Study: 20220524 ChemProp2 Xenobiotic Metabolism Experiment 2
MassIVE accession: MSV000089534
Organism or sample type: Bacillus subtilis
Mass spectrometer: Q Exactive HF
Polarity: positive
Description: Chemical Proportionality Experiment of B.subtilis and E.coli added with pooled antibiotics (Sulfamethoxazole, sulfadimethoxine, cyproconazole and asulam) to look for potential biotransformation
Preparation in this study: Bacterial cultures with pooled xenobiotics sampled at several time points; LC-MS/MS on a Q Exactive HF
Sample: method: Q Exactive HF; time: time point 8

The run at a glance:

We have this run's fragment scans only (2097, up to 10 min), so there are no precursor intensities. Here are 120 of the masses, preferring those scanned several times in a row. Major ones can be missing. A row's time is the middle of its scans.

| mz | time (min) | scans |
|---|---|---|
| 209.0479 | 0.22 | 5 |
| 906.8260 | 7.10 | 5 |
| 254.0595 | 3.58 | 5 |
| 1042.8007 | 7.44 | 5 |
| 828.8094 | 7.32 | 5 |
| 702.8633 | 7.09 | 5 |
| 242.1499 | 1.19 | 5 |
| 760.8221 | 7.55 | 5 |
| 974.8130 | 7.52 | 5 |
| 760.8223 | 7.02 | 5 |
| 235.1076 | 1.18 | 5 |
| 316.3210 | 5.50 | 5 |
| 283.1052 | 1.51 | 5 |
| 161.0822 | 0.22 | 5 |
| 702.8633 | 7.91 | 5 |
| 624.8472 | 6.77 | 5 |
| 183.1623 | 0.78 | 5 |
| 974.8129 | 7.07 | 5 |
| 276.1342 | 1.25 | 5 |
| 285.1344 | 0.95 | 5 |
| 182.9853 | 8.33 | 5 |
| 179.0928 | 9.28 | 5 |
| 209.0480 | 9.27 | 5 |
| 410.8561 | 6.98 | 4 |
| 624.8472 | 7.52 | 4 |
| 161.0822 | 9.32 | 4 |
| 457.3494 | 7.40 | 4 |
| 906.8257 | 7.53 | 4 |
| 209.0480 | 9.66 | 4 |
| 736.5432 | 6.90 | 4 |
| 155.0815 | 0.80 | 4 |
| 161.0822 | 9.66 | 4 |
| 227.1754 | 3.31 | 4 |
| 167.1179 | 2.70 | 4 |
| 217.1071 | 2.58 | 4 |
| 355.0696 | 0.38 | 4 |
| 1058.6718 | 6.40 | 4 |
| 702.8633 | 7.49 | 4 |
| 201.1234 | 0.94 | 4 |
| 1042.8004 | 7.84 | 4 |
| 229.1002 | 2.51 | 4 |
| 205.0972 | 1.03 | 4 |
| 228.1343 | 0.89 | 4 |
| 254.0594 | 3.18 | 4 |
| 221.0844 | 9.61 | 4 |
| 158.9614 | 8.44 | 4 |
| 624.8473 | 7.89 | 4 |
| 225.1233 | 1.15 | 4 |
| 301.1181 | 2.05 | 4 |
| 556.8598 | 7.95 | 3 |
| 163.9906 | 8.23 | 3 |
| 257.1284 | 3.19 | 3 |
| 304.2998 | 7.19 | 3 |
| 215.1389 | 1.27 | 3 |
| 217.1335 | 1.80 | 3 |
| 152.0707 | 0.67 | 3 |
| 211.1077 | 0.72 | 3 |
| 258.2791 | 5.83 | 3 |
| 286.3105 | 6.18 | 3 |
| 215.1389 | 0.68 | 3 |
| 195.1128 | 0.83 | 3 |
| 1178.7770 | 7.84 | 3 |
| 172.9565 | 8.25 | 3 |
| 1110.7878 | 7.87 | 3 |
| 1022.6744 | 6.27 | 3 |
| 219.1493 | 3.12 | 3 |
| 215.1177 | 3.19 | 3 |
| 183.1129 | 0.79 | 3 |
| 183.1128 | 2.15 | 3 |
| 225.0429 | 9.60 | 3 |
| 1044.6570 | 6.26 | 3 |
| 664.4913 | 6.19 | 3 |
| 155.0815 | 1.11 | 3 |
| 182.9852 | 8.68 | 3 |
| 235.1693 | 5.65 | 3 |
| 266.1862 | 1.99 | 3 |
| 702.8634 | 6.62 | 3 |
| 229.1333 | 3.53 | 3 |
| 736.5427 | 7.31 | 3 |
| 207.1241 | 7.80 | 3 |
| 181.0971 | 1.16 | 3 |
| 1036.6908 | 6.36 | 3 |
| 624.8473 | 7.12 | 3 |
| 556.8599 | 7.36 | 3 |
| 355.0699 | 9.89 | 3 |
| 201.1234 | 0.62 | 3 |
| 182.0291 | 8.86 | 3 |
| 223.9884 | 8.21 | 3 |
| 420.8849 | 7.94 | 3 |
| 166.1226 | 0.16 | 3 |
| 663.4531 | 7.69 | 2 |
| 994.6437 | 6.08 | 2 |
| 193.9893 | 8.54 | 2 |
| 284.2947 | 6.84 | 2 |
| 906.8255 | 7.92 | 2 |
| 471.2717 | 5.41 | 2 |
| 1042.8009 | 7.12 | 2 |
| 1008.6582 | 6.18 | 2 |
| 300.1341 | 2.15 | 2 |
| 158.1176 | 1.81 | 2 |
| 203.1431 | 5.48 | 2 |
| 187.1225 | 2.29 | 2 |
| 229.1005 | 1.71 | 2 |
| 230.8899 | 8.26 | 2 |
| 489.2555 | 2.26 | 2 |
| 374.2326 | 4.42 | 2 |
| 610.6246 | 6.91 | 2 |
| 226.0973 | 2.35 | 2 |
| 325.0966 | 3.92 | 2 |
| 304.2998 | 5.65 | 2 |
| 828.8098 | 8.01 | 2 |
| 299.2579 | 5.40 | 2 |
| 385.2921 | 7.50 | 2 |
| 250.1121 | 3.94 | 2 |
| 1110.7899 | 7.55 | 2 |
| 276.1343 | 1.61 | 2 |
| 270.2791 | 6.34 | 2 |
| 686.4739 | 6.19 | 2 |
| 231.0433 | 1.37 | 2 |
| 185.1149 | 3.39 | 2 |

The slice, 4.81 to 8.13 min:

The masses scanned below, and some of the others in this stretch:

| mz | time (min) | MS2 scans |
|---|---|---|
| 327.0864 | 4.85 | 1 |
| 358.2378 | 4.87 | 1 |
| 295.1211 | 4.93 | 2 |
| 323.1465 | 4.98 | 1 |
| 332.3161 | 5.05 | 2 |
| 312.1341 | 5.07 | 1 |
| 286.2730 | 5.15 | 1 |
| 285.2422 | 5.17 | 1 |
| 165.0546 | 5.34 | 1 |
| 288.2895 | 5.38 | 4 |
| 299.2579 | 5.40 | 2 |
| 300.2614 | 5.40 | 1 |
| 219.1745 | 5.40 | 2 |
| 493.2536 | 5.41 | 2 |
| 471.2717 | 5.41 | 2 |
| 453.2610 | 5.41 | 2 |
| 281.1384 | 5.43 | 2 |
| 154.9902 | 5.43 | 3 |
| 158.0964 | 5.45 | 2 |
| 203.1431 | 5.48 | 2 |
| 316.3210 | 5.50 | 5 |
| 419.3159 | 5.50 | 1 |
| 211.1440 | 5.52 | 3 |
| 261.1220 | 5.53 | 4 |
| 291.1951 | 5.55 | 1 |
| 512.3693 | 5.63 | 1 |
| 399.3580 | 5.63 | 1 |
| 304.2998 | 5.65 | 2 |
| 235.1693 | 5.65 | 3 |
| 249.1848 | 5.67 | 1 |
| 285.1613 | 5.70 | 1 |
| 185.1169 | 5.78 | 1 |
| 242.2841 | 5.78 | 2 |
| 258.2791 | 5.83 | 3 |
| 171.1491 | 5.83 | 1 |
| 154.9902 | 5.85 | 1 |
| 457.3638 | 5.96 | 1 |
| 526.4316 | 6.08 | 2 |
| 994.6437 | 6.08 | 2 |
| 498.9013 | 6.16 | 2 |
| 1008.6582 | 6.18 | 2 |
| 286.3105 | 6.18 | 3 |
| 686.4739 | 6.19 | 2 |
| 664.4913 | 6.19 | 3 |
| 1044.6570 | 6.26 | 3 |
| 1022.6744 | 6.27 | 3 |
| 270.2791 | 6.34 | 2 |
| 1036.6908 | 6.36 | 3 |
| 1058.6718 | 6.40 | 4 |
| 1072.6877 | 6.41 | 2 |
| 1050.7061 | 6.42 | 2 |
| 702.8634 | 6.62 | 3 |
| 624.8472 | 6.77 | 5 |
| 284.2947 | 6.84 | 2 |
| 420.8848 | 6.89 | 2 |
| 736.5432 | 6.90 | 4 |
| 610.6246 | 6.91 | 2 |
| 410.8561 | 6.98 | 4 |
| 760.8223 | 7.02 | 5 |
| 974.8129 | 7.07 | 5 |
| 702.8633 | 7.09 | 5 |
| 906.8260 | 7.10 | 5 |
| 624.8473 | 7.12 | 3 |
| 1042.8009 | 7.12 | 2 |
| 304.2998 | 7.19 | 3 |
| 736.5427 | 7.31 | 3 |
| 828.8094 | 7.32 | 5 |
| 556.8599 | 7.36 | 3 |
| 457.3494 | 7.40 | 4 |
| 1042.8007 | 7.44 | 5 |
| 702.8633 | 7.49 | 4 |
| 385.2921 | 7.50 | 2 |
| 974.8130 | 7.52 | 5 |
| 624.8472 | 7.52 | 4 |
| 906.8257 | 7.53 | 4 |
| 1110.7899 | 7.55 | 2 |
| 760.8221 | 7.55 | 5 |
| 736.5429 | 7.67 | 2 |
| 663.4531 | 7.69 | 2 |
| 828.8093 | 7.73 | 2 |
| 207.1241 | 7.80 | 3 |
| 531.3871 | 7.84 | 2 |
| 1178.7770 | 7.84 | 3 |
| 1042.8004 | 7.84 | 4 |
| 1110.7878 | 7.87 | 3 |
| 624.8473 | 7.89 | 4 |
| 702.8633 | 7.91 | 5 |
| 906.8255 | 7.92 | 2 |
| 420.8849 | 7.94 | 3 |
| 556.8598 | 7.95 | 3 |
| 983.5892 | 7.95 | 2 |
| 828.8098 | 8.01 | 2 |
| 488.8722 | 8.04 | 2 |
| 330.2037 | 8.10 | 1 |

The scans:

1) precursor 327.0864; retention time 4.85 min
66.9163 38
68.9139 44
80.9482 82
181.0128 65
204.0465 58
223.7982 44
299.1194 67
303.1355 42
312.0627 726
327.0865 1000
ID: Likely formula C18H14O6 ([M+H]+, ion C18H15O6+). Estimated probability 0.96.
Fragment ions:
- 181.0128 = C8H5O5+
- 312.0627 = C17H12O6+•
- 327.0865 = precursor
Structure candidates for C18H14O6 [M+H]+, most likely first:
- COc1ccc(-c2cc(=O)c3c(OC)c4c(cc3o2)OCO4)cc1 (in silico), p=0.15
- other, p=0.85

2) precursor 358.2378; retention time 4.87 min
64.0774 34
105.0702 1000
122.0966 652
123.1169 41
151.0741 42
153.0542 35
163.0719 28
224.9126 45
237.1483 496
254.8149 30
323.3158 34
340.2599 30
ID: Composition C22H32NO3+; not identified further. Estimated probability 0.98.
Fragment ions:
- 105.0702 = C8H9+
- 122.0966 = C8H12N+
- 123.1169 = C9H15+
- 237.1483 = C14H21O3+

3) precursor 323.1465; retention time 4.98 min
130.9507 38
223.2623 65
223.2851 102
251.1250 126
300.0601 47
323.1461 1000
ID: Tentative composition C15H24NaO6+.

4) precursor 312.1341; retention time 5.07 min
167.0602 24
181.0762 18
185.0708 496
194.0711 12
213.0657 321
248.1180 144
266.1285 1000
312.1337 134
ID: Likely formula C17H17N3O3 ([M+H]+, ion C17H18N3O3+). Estimated probability 1.00.
Fragment ions:
- 185.0708 = C11H9N2O+
- 213.0657 = C12H9N2O2+ (loss of C5H9NO)
- 248.1180 = C16H14N3+ (loss of CH2O2 + H2O)
- 266.1285 = C16H16N3O+ (loss of CH2O2)
- 312.1337 = precursor
Structure candidates for C17H17N3O3 [M+H]+, most likely first:
- CC(C)C(NC(=O)c1cc2c(cn1)[nH]c1ccccc12)C(=O)O, p=0.31
- CC(C)C(NC(=O)c1nccc2c1[nH]c1ccccc12)C(=O)O (in silico), p=0.09
- other, p=0.60

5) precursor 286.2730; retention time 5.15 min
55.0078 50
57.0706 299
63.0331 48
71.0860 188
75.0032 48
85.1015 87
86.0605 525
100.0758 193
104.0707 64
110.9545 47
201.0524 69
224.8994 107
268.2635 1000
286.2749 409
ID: Likely formula C17H35NO2 ([M+H]+, ion C17H36NO2+). Estimated probability 0.87.
Fragment ions:
- 57.0706 = C4H9+
- 71.0860 = C5H11+
- 85.1015 = C6H13+
- 86.0605 = C4H8NO+
- 100.0758 = C5H10NO+
- 104.0707 = C4H10NO2+
- 268.2635 = C17H34NO+ (loss of H2O)
- 286.2749 = precursor

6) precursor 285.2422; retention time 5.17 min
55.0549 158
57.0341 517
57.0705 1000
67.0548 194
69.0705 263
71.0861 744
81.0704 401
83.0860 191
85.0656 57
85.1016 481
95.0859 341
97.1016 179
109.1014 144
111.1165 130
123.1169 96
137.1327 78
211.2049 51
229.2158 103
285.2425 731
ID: Composition C17H33O3+; not identified further. Estimated probability 1.00. Class: Glycerolipids.
Fragment ions:
- 55.0549 = C4H7+
- 57.0341 = C3H5O+
- 57.0705 = C4H9+
- 67.0548 = C5H7+
- 69.0705 = C5H9+
- 71.0861 = C5H11+
- 81.0704 = C6H9+
- 83.0860 = C6H11+
- 85.0656 = C5H9O+
- 85.1016 = C6H13+
- 95.0859 = C7H11+
- 97.1016 = C7H13+
- 109.1014 = C8H13+
- 111.1165 = C8H15+
- 123.1169 = C9H15+
- 137.1327 = C10H17+
- 211.2049 = C14H27O+ (loss of C3H6O2)
- 229.2158 = C14H29O2+ (loss of C3H4O)
- 285.2425 = precursor

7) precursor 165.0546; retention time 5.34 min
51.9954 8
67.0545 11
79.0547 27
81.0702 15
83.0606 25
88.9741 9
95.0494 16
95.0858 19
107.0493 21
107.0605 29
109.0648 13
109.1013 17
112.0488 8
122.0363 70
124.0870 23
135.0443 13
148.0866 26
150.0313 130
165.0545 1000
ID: Composition C9H9O3+; not identified further. May be an in-source fragment. Estimated probability 1.00.
Fragment ions:
- 67.0545 = C5H7+ (loss of C4H2O3)
- 79.0547 = C6H7+ (loss of C3H2O3)
- 81.0702 = C6H9+ (loss of C3O3)
- 95.0494 = C6H7O+ (loss of C3H2O2)
- 107.0493 = C7H7O+ (loss of C2H2O2)
- 109.0648 = C7H9O+ (loss of C2O2)
- 122.0363 = C7H6O2+•
- 135.0443 = C8H7O2+ (loss of CH2O)
- 150.0313 = C8H6O3+•
- 165.0545 = precursor

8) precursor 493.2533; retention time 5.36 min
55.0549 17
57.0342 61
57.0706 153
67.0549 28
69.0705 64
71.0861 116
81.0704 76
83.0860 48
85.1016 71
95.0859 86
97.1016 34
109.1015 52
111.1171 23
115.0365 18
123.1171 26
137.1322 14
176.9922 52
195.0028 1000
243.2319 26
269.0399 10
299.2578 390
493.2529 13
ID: Lipid LPG 15:0 (C21H43O9P, [M+Na]+); chains and positions are not fixed. Estimated probability 0.92.
Fragment ions:
- 57.0342 = C3H5O+
- 57.0706 = C4H9+
- 69.0705 = C5H9+
- 71.0861 = C5H11+
- 81.0704 = C6H9+
- 83.0860 = C6H11+
- 85.1016 = C6H13+
- 95.0859 = C7H11+
- 109.1015 = C8H13+
- 176.9922 = C3H7NaO5P+
- 195.0028 = C3H9NaO6P+
- 299.2578 = C18H35O3+
- 493.2529 = precursor

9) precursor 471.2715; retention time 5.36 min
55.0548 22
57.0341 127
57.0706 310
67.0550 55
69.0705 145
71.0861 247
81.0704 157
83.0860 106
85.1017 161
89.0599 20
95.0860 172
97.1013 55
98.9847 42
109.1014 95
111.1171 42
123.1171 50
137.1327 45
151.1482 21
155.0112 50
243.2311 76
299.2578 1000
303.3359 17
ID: Elutes with scan 8, and together they fit one molecule, C21H43O9P, as [M+Na]+ there and [M+H]+ here. Likely the lipid LPG 15:0 (C21H43O9P, [M+H]+). Estimated probability 0.89.
Fragment ions:
- 57.0341 = C3H5O+
- 57.0706 = C4H9+
- 67.0550 = C5H7+
- 69.0705 = C5H9+
- 71.0861 = C5H11+
- 81.0704 = C6H9+
- 83.0860 = C6H11+
- 85.1017 = C6H13+
- 95.0860 = C7H11+
- 97.1013 = C7H13+
- 98.9847 = H4O4P+
- 109.1014 = C8H13+
- 111.1171 = C8H15+
- 123.1171 = C9H15+
- 137.1327 = C10H17+
- 155.0112 = C3H8O5P+
- 243.2311 = C15H31O2+
- 299.2578 = C18H35O3+

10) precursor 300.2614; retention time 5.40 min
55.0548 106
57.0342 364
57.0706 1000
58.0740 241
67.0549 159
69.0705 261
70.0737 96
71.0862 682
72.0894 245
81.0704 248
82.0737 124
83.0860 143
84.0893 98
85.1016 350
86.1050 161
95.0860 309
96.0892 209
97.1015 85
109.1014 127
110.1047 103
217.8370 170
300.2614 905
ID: Likely the lipid MG 15:0 (C18H36O4, [M+H-H2O]+). The selected precursor is its M+1 isotope peak. Estimated probability 0.74.

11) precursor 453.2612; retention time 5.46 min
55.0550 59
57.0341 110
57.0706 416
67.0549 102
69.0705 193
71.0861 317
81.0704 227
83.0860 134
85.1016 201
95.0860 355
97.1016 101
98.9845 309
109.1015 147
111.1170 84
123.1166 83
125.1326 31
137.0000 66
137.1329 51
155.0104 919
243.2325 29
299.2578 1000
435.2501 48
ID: Appears at about the same time as scan 8, and together they fit one molecule, C21H43O9P, as [M+Na]+ there and [M+H-H2O]+ here. So this ion is probably C21H42O8P+.
Fragment ions:
- 55.0550 = C4H7+
- 57.0341 = C3H5O+
- 57.0706 = C4H9+
- 67.0549 = C5H7+
- 69.0705 = C5H9+
- 71.0861 = C5H11+
- 81.0704 = C6H9+
- 83.0860 = C6H11+
- 85.1016 = C6H13+
- 95.0860 = C7H11+
- 97.1016 = C7H13+
- 98.9845 = H4O4P+
- 109.1015 = C8H13+
- 111.1170 = C8H15+
- 123.1166 = C9H15+
- 137.0000 = C3H6O4P+
- 137.1329 = C10H17+
- 155.0104 = C3H8O5P+
- 299.2578 = C18H35O3+
- 435.2501 = C21H40O7P+ (loss of H2O)

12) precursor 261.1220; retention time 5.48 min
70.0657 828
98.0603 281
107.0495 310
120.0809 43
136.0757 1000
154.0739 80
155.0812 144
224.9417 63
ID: Low-mass fragments fit 155.0812 C7H11N2O2+, 136.0757 C8H10NO+, 107.0495 C7H7O+, 98.0603 C5H8NO+. Commonly read as 136.0757 (tyrosine immonium), though other structures fit.

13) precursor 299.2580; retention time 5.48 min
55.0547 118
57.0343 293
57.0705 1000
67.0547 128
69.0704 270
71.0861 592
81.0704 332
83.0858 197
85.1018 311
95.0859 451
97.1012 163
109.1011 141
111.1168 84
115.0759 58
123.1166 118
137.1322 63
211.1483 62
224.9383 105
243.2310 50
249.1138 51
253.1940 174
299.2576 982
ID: A weak lead: MG 15:0, C18H36O4, [M+H-H2O]+. Estimated probability 0.52.
Fragment ions:
- 55.0547 = C4H7+
- 57.0343 = C3H5O+
- 57.0705 = C4H9+
- 67.0547 = C5H7+
- 69.0704 = C5H9+
- 71.0861 = C5H11+
- 81.0704 = C6H9+
- 83.0858 = C6H11+
- 85.1018 = C6H13+
- 95.0859 = C7H11+
- 97.1012 = C7H13+
- 109.1011 = C8H13+
- 111.1168 = C8H15+
- 115.0759 = C6H11O2+
- 123.1166 = C9H15+
- 137.1322 = C10H17+
- 299.2576 = precursor

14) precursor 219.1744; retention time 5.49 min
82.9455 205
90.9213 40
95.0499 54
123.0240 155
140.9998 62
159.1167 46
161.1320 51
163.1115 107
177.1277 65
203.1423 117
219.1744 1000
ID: Likely formula C15H22O ([M+H]+, ion C15H23O+).

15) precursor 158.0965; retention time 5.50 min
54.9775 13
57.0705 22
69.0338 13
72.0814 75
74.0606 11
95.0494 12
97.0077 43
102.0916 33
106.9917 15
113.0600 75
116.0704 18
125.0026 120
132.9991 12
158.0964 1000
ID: Tentative composition C11H12N+. May be an in-source fragment.

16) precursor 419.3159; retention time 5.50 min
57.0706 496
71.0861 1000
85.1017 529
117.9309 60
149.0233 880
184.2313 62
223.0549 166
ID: Likely formula C26H42O4 ([M+H]+, ion C26H43O4+). Estimated probability 0.97.
Fragment ions:
- 57.0706 = C4H9+
- 71.0861 = C5H11+
- 85.1017 = C6H13+
- 149.0233 = C8H5O3+

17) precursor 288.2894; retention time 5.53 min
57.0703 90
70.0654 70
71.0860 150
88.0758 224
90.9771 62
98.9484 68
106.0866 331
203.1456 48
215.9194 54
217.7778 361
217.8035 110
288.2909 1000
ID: Composition C17H38NO2+; not identified further. Estimated probability 0.96.
Fragment ions:
- 57.0703 = C4H9+
- 70.0654 = C4H8N+
- 71.0860 = C5H11+
- 88.0758 = C4H10NO+
- 106.0866 = C4H12NO2+
- 288.2909 = precursor

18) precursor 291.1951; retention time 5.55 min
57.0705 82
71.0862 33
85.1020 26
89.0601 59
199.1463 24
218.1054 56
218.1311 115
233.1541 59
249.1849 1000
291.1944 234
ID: Composition C18H27O3+; not identified further. Estimated probability 0.98.
Fragment ions:
- 57.0705 = C4H9+
- 218.1311 = C14H18O2+•
- 233.1541 = C15H21O2+ (loss of C3H6O)
- 249.1849 = C16H25O2+ (loss of C2H2O)
- 291.1944 = precursor

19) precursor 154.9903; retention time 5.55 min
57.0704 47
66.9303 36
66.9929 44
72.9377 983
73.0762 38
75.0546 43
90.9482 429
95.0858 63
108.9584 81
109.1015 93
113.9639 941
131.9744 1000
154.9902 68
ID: Reads as inorganic or metal-containing ion. Estimated probability 0.80.

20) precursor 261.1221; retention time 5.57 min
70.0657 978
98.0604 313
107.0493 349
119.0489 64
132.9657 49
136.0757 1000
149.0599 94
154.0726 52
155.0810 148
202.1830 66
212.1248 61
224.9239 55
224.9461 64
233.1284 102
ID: Neutral losses: CO to 233.1284. Low-mass fragments fit 136.0757 C8H10NO+, 119.0489 C8H7O+, 107.0493 C7H7O+, 98.0604 C5H8NO+. Commonly read as 136.0757 (tyrosine immonium), though other structures fit.

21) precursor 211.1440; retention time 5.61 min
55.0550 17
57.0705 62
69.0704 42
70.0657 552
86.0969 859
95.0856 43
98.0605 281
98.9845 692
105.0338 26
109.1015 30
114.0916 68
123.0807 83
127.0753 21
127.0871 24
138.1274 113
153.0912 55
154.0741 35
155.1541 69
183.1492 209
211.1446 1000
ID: [M+H]+ of C11H18N2O2; a weak lead is Cyclo(proline-leucine), CC(C)CC1NC(=O)C2CCCN2C1=O or something close to it. Estimated probability 0.58. Class: Carboxylic acids and derivatives.
Fragment ions:
- 57.0705 = C4H9+
- 69.0704 = C5H9+
- 70.0657 = C4H8N+
- 86.0969 = C5H12N+
- 95.0856 = C7H11+
- 98.0605 = C5H8NO+
- 114.0916 = C6H12NO+ (loss of C5H7NO)
- 123.0807 = C8H11O+ (loss of C3H8N2O)
- 138.1274 = C9H16N+ (loss of C2H3NO2)
- 153.0912 = C9H13O2+ (loss of C2H6N2)
- 155.1541 = C9H19N2+ (loss of C2O2)
- 183.1492 = C10H19N2O+ (loss of CO)
- 211.1446 = precursor
Structure candidates for C11H18N2O2 [M+H]+, most likely first:
- Cyclo(proline-leucine), CC(C)CC1NC(=O)C2CCCN2C1=O, p=0.19
- CC(C)CC1C(=O)NC2CCCN2C1=O, p=0.04
- other, p=0.77

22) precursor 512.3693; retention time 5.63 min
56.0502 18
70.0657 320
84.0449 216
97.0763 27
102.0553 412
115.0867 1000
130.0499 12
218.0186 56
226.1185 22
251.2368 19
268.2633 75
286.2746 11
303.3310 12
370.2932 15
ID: Composition C27H50N3O6+; not identified further. Estimated probability 0.94.
Fragment ions:
- 70.0657 = C4H8N+
- 84.0449 = C4H6NO+
- 102.0553 = C4H8NO2+
- 115.0867 = C5H11N2O+
- 268.2633 = C17H34NO+

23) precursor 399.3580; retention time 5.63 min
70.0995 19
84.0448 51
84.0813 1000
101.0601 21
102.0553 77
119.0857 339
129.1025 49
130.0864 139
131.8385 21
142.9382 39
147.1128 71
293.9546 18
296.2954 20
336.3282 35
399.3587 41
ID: Likely 5-amino-2-(octadecanoylamino)pentanoic acid, CCCCCCCCCCCCCCCCCC(=O)NC(CCCN)C(=O)O or a close isomer (C23H46N2O3, [M+H]+). Estimated probability 0.88. Class: Carboxylic acids and derivatives.
Fragment ions:
- 84.0448 = C4H6NO+
- 84.0813 = C5H10N+
- 102.0553 = C4H8NO2+
- 119.0857 = C9H11+
- 129.1025 = C6H13N2O+
- 130.0864 = C6H12NO2+
- 147.1128 = C6H15N2O2+
- 399.3587 = precursor

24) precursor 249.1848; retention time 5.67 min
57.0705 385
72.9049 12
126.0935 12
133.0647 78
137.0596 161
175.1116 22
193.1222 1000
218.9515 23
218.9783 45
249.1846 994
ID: [M+H]+ of C16H24O2, probably 3',5'-Bis(tert-butyl)-4'-hydroxyacetophenone, CC(=O)c1cc(C(C)(C)C)c(O)c(C(C)(C)C)c1. Estimated probability 0.76.
Fragment ions:
- 57.0705 = C4H9+
- 133.0647 = C9H9O+
- 137.0596 = C8H9O2+
- 193.1222 = C12H17O2+ (loss of C4H8)
- 249.1846 = precursor
Structure candidates for C16H24O2 [M+H]+, most likely first:
- 3',5'-Bis(tert-butyl)-4'-hydroxyacetophenone, CC(=O)c1cc(C(C)(C)C)c(O)c(C(C)(C)C)c1, p=0.76
- 1-(3,5-ditert-butyl-2-hydroxyphenyl)ethanone, CC(=O)c1cc(C(C)(C)C)cc(C(C)(C)C)c1O, p=0.03
- 7-tert-butyl-2,2,8-trimethyl-3,4-dihydrochromen-6-ol, Cc1c2c(cc(O)c1C(C)(C)C)CCC(C)(C)O2, p=0.03
- other, p=0.18

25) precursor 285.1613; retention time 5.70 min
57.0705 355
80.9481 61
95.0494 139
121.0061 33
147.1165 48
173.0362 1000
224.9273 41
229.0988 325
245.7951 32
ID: Likely formula C15H25O3P ([M+H]+, ion C15H26O3P+). Estimated probability 0.97.
Fragment ions:
- 57.0705 = C4H9+
- 147.1165 = C11H15+
- 173.0362 = C7H10O3P+
- 229.0988 = C11H18O3P+ (loss of C4H8)
Structure candidates for C15H25O3P [M+H]+, most likely first:
- (2,4-ditert-butylphenoxy)-methylphosphinic acid, CC(C)(C)c1ccc(OP(C)(=O)O)c(C(C)(C)C)c1, p=0.32
- (2,4-ditert-butylphenyl) methyl hydrogen phosphite, COP(O)Oc1ccc(C(C)(C)C)cc1C(C)(C)C, p=0.18
- other, p=0.50

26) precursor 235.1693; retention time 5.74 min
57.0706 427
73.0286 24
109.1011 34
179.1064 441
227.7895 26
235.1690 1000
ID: [M+H]+ of C15H22O2; a weak lead is 3,5-Ditert-butyl-4-hydroxybenzaldehyde, CC(C)(C)c1cc(C=O)cc(C(C)(C)C)c1O or something close to it. Estimated probability 0.52.
Fragment ions:
- 57.0706 = C4H9+
- 73.0286 = C3H5O2+
- 109.1011 = C8H13+
- 179.1064 = C11H15O2+ (loss of C4H8)
- 235.1690 = precursor
Structure candidates for C15H22O2 [M+H]+, most likely first:
- 3,5-Ditert-butyl-4-hydroxybenzaldehyde, CC(C)(C)c1cc(C=O)cc(C(C)(C)C)c1O, p=0.47
- 3,5-Di-tert-butylsalicylaldehyde, CC(C)(C)c1cc(C=O)c(O)c(C(C)(C)C)c1, p=0.05
- 1-(3-tert-butyl-4-hydroxy-5-propan-2-ylphenyl)ethanone, CC(=O)c1cc(C(C)C)c(O)c(C(C)(C)C)c1, p=0.03
- other, p=0.45

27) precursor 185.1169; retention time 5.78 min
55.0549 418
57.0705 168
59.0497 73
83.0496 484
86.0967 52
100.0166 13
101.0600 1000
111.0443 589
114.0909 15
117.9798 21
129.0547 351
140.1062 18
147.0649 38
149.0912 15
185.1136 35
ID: Composition C10H17O3+; not identified further. Estimated probability 1.00. Class: Fatty Acyls.
Fragment ions:
- 55.0549 = C4H7+
- 57.0705 = C4H9+
- 59.0497 = C3H7O+
- 83.0496 = C5H7O+
- 101.0600 = C5H9O2+ (loss of C5H8O)
- 111.0443 = C6H7O2+ (loss of C4H10O)
- 129.0547 = C6H9O3+ (loss of C4H8)

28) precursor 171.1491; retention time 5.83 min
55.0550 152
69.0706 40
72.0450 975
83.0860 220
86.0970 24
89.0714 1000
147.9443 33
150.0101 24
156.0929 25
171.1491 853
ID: Likely formula C9H18N2O ([M+H]+, ion C9H19N2O+). Estimated probability 0.90.
Fragment ions:
- 55.0550 = C4H7+
- 69.0706 = C5H9+
- 72.0450 = C3H6NO+ (loss of C6H13N)
- 83.0860 = C6H11+ (loss of C3H8N2O)
- 89.0714 = C3H9N2O+ (loss of C6H10)
- 171.1491 = precursor
Structure candidates for C9H18N2O [M+H]+, most likely first:
- 3-Cyclohexyl-1,1-dimethylurea, CN(C)C(=O)NC1CCCCC1, p=0.28
- other, p=0.72

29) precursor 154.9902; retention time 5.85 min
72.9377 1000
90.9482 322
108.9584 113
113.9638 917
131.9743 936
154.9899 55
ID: Reads as inorganic or metal-containing ion. Estimated probability 0.80.

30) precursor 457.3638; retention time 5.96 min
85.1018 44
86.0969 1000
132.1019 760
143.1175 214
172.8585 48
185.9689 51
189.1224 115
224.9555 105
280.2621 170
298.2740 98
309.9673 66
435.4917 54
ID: Likely formula C25H48N2O5 ([M+H]+, ion C25H49N2O5+). Estimated probability 0.76.
Fragment ions:
- 85.1018 = C6H13+
- 86.0969 = C5H12N+
- 132.1019 = C6H14NO2+
- 143.1175 = C7H15N2O+
- 298.2740 = C18H36NO2+

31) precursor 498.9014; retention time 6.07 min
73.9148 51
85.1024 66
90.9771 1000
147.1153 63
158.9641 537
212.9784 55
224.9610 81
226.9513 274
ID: Reads as salt cluster ion. Estimated probability 0.96.

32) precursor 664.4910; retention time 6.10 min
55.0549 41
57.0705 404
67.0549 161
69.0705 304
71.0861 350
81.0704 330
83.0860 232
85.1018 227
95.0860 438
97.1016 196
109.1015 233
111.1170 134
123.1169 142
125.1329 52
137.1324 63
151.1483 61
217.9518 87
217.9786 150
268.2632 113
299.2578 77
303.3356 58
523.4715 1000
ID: Lipid: PE 30:0 (C35H70NO8P, [M+H]+).
Fragment ions:
- 55.0549 = C4H7+
- 57.0705 = C4H9+
- 67.0549 = C5H7+
- 69.0705 = C5H9+
- 71.0861 = C5H11+
- 81.0704 = C6H9+
- 83.0860 = C6H11+
- 85.1018 = C6H13+
- 95.0860 = C7H11+
- 97.1016 = C7H13+
- 109.1015 = C8H13+
- 111.1170 = C8H15+
- 123.1169 = C9H15+
- 125.1329 = C9H17+
- 137.1324 = C10H17+
- 151.1483 = C11H19+
- 268.2632 = C17H34NO+
- 299.2578 = C18H35O3+
- 523.4715 = C33H63O4+

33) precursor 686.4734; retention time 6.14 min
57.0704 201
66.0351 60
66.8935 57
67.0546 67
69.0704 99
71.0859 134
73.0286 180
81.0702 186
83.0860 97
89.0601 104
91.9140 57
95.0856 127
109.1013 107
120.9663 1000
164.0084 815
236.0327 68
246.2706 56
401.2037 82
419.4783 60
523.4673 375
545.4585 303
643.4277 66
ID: Elutes with scan 32, and together they fit one molecule, C35H70NO8P, as [M+H]+ there and [M+Na]+ here. So this ion is probably C35H70NNaO8P+.
Fragment ions:
- 57.0704 = C4H9+
- 67.0546 = C5H7+
- 69.0704 = C5H9+
- 71.0859 = C5H11+
- 73.0286 = C3H5O2+
- 81.0702 = C6H9+
- 83.0860 = C6H11+
- 95.0856 = C7H11+
- 109.1013 = C8H13+
- 164.0084 = C2H8NNaO4P+

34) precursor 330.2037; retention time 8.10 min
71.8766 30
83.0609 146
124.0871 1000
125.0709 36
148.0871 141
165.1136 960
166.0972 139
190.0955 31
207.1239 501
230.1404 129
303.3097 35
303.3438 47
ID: Low-mass fragments fit 166.0972 C8H12N3O+, 165.1136 C8H13N4+, 124.0871 C6H10N3+, 83.0609 C4H7N2+. Ranked ion formulas (unconfirmed): C16H24N7O+, score 0.15.

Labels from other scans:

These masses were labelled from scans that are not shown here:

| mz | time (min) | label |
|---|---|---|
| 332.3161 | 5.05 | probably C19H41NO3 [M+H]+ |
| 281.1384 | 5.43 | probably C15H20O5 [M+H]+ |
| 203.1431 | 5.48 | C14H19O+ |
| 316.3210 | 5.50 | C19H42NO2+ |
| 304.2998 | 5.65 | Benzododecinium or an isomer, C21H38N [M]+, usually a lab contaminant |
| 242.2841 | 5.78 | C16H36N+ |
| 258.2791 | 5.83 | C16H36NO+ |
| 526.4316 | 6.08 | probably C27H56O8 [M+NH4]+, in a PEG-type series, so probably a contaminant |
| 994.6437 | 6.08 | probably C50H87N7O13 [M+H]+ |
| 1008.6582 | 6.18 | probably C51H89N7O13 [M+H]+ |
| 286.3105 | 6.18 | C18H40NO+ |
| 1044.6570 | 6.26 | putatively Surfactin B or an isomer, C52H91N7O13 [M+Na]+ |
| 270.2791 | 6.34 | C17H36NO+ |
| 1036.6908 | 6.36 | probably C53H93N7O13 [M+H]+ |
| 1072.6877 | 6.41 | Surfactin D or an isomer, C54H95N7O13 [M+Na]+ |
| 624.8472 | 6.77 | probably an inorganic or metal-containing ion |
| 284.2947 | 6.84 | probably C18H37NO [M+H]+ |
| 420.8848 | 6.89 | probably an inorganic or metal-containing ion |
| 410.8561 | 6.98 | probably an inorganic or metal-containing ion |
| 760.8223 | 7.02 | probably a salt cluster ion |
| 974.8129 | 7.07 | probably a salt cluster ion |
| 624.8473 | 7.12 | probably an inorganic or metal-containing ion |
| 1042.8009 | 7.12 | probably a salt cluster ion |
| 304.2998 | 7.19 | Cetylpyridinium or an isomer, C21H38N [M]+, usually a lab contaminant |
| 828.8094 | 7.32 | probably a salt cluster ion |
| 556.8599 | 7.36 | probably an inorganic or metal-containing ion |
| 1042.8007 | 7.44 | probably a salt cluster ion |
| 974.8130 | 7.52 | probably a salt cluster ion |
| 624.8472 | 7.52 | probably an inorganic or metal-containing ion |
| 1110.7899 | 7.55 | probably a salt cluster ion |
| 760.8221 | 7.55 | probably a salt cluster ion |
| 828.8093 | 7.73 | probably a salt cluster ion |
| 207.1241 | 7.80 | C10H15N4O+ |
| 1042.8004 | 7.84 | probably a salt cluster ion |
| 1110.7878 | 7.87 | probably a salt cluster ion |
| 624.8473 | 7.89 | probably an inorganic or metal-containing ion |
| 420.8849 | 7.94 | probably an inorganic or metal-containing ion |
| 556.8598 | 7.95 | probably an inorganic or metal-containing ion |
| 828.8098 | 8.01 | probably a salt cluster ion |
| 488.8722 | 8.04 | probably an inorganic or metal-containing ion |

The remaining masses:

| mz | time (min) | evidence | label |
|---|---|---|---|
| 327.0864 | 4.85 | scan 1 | probably C18H14O6 [M+H]+ |
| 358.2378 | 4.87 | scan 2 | C22H32NO3+ |
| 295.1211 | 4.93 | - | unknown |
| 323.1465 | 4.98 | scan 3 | tentatively C15H24NaO6+ |
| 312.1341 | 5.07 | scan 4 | probably C17H17N3O3 [M+H]+ |
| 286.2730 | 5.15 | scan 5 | probably C17H35NO2 [M+H]+ |
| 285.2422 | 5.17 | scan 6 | C17H33O3+ |
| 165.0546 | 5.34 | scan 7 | C9H9O3+ |
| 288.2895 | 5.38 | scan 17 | C17H38NO2+ |
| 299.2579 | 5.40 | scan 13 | tentatively MG 15:0, C18H36O4 [M+H-H2O]+ |
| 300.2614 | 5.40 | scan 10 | perhaps an isotope peak of C18H35O3+ |
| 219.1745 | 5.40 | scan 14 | probably C15H22O [M+H]+ |
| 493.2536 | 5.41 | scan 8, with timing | probably [M+Na]+ of the molecule that gives 471.2717 (likely LPG 15:0) |
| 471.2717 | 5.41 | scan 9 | likely LPG 15:0, C21H43O9P [M+H]+ |
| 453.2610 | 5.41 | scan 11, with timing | probably [M+H-H2O]+ of the molecule that gives 471.2717 (likely LPG 15:0) |
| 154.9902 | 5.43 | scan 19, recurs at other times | probably an inorganic or metal-containing ion (perhaps background, or a peak's tail) |
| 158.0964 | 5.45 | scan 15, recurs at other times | tentatively C11H12N+ (perhaps background, or a peak's tail) |
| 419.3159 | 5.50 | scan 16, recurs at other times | probably C26H42O4 [M+H]+ (perhaps background, or a peak's tail) |
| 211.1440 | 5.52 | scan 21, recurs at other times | tentatively Cyclo(proline-leucine) or an isomer, C11H18N2O2 [M+H]+ (perhaps background, or a peak's tail) |
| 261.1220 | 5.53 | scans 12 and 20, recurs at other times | unknown (perhaps background, or a peak's tail) |
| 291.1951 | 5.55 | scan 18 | C18H27O3+ |
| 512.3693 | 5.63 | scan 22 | C27H50N3O6+ |
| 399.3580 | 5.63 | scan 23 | likely 5-amino-2-(octadecanoylamino)pentanoic acid or an isomer, C23H46N2O3 [M+H]+ |
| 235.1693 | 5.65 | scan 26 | tentatively 3,5-Ditert-butyl-4-hydroxybenzaldehyde or an isomer, C15H22O2 [M+H]+, usually a lab contaminant |
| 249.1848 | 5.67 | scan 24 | likely 3',5'-Bis(tert-butyl)-4'-hydroxyacetophenone, C16H24O2 [M+H]+, usually a lab contaminant |
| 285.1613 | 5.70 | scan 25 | probably C15H25O3P [M+H]+ |
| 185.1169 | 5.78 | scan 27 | C10H17O3+ |
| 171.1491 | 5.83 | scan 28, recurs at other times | probably C9H18N2O [M+H]+ (perhaps background, or a peak's tail) |
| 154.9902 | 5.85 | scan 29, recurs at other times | probably an inorganic or metal-containing ion (perhaps background, or a peak's tail) |
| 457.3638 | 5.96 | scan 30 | probably C25H48N2O5 [M+H]+ |
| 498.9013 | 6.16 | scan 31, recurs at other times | probably a salt cluster ion (perhaps background, or a peak's tail) |
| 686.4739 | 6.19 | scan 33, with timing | probably [M+Na]+ of the molecule that gives 664.4913 (PE 30:0) |
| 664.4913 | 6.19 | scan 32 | PE 30:0, C35H70NO8P [M+H]+ |
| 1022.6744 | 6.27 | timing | probably [M+H]+ of the molecule that gives 1044.6570 (putatively Surfactin B or an isomer) |
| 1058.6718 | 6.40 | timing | probably [M+Na]+ of the molecule that gives 1036.6908 (C53H93N7O13) |
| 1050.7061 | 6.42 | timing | probably [M+H]+ of the molecule that gives 1072.6877 (Surfactin D or an isomer) |
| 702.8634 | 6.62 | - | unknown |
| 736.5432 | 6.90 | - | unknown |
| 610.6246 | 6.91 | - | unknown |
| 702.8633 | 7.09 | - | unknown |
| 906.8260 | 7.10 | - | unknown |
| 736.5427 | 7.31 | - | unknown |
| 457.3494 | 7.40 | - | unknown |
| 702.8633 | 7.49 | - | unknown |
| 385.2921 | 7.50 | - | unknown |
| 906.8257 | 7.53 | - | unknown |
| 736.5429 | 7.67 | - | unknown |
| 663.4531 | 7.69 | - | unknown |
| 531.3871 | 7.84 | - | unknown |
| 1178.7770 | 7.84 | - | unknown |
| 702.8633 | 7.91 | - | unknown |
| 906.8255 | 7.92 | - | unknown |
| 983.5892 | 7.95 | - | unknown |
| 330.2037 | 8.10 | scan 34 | unknown |

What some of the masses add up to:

- At 5.41 min, 3 masses probably come from one molecule, likely LPG 15:0 (C21H43O9P): 471.2717 [M+H]+, 493.2536 [M+Na]+ and 453.2610 [M+H-H2O]+.
- At 6.19 min, 2 masses probably come from one molecule, PE 30:0 (C35H70NO8P): 664.4913 [M+H]+ and 686.4739 [M+Na]+.
- At 6.26 min, 2 masses probably come from one molecule, putatively Surfactin B or an isomer (C52H91N7O13): 1044.6570 [M+Na]+ and 1022.6744 [M+H]+.
- At 6.36 min, 2 masses probably come from one molecule, C53H93N7O13: 1036.6908 [M+H]+ and 1058.6718 [M+Na]+.
- At 6.41 min, 2 masses probably come from one molecule, Surfactin D or an isomer (C54H95N7O13): 1072.6877 [M+Na]+ and 1050.7061 [M+H]+.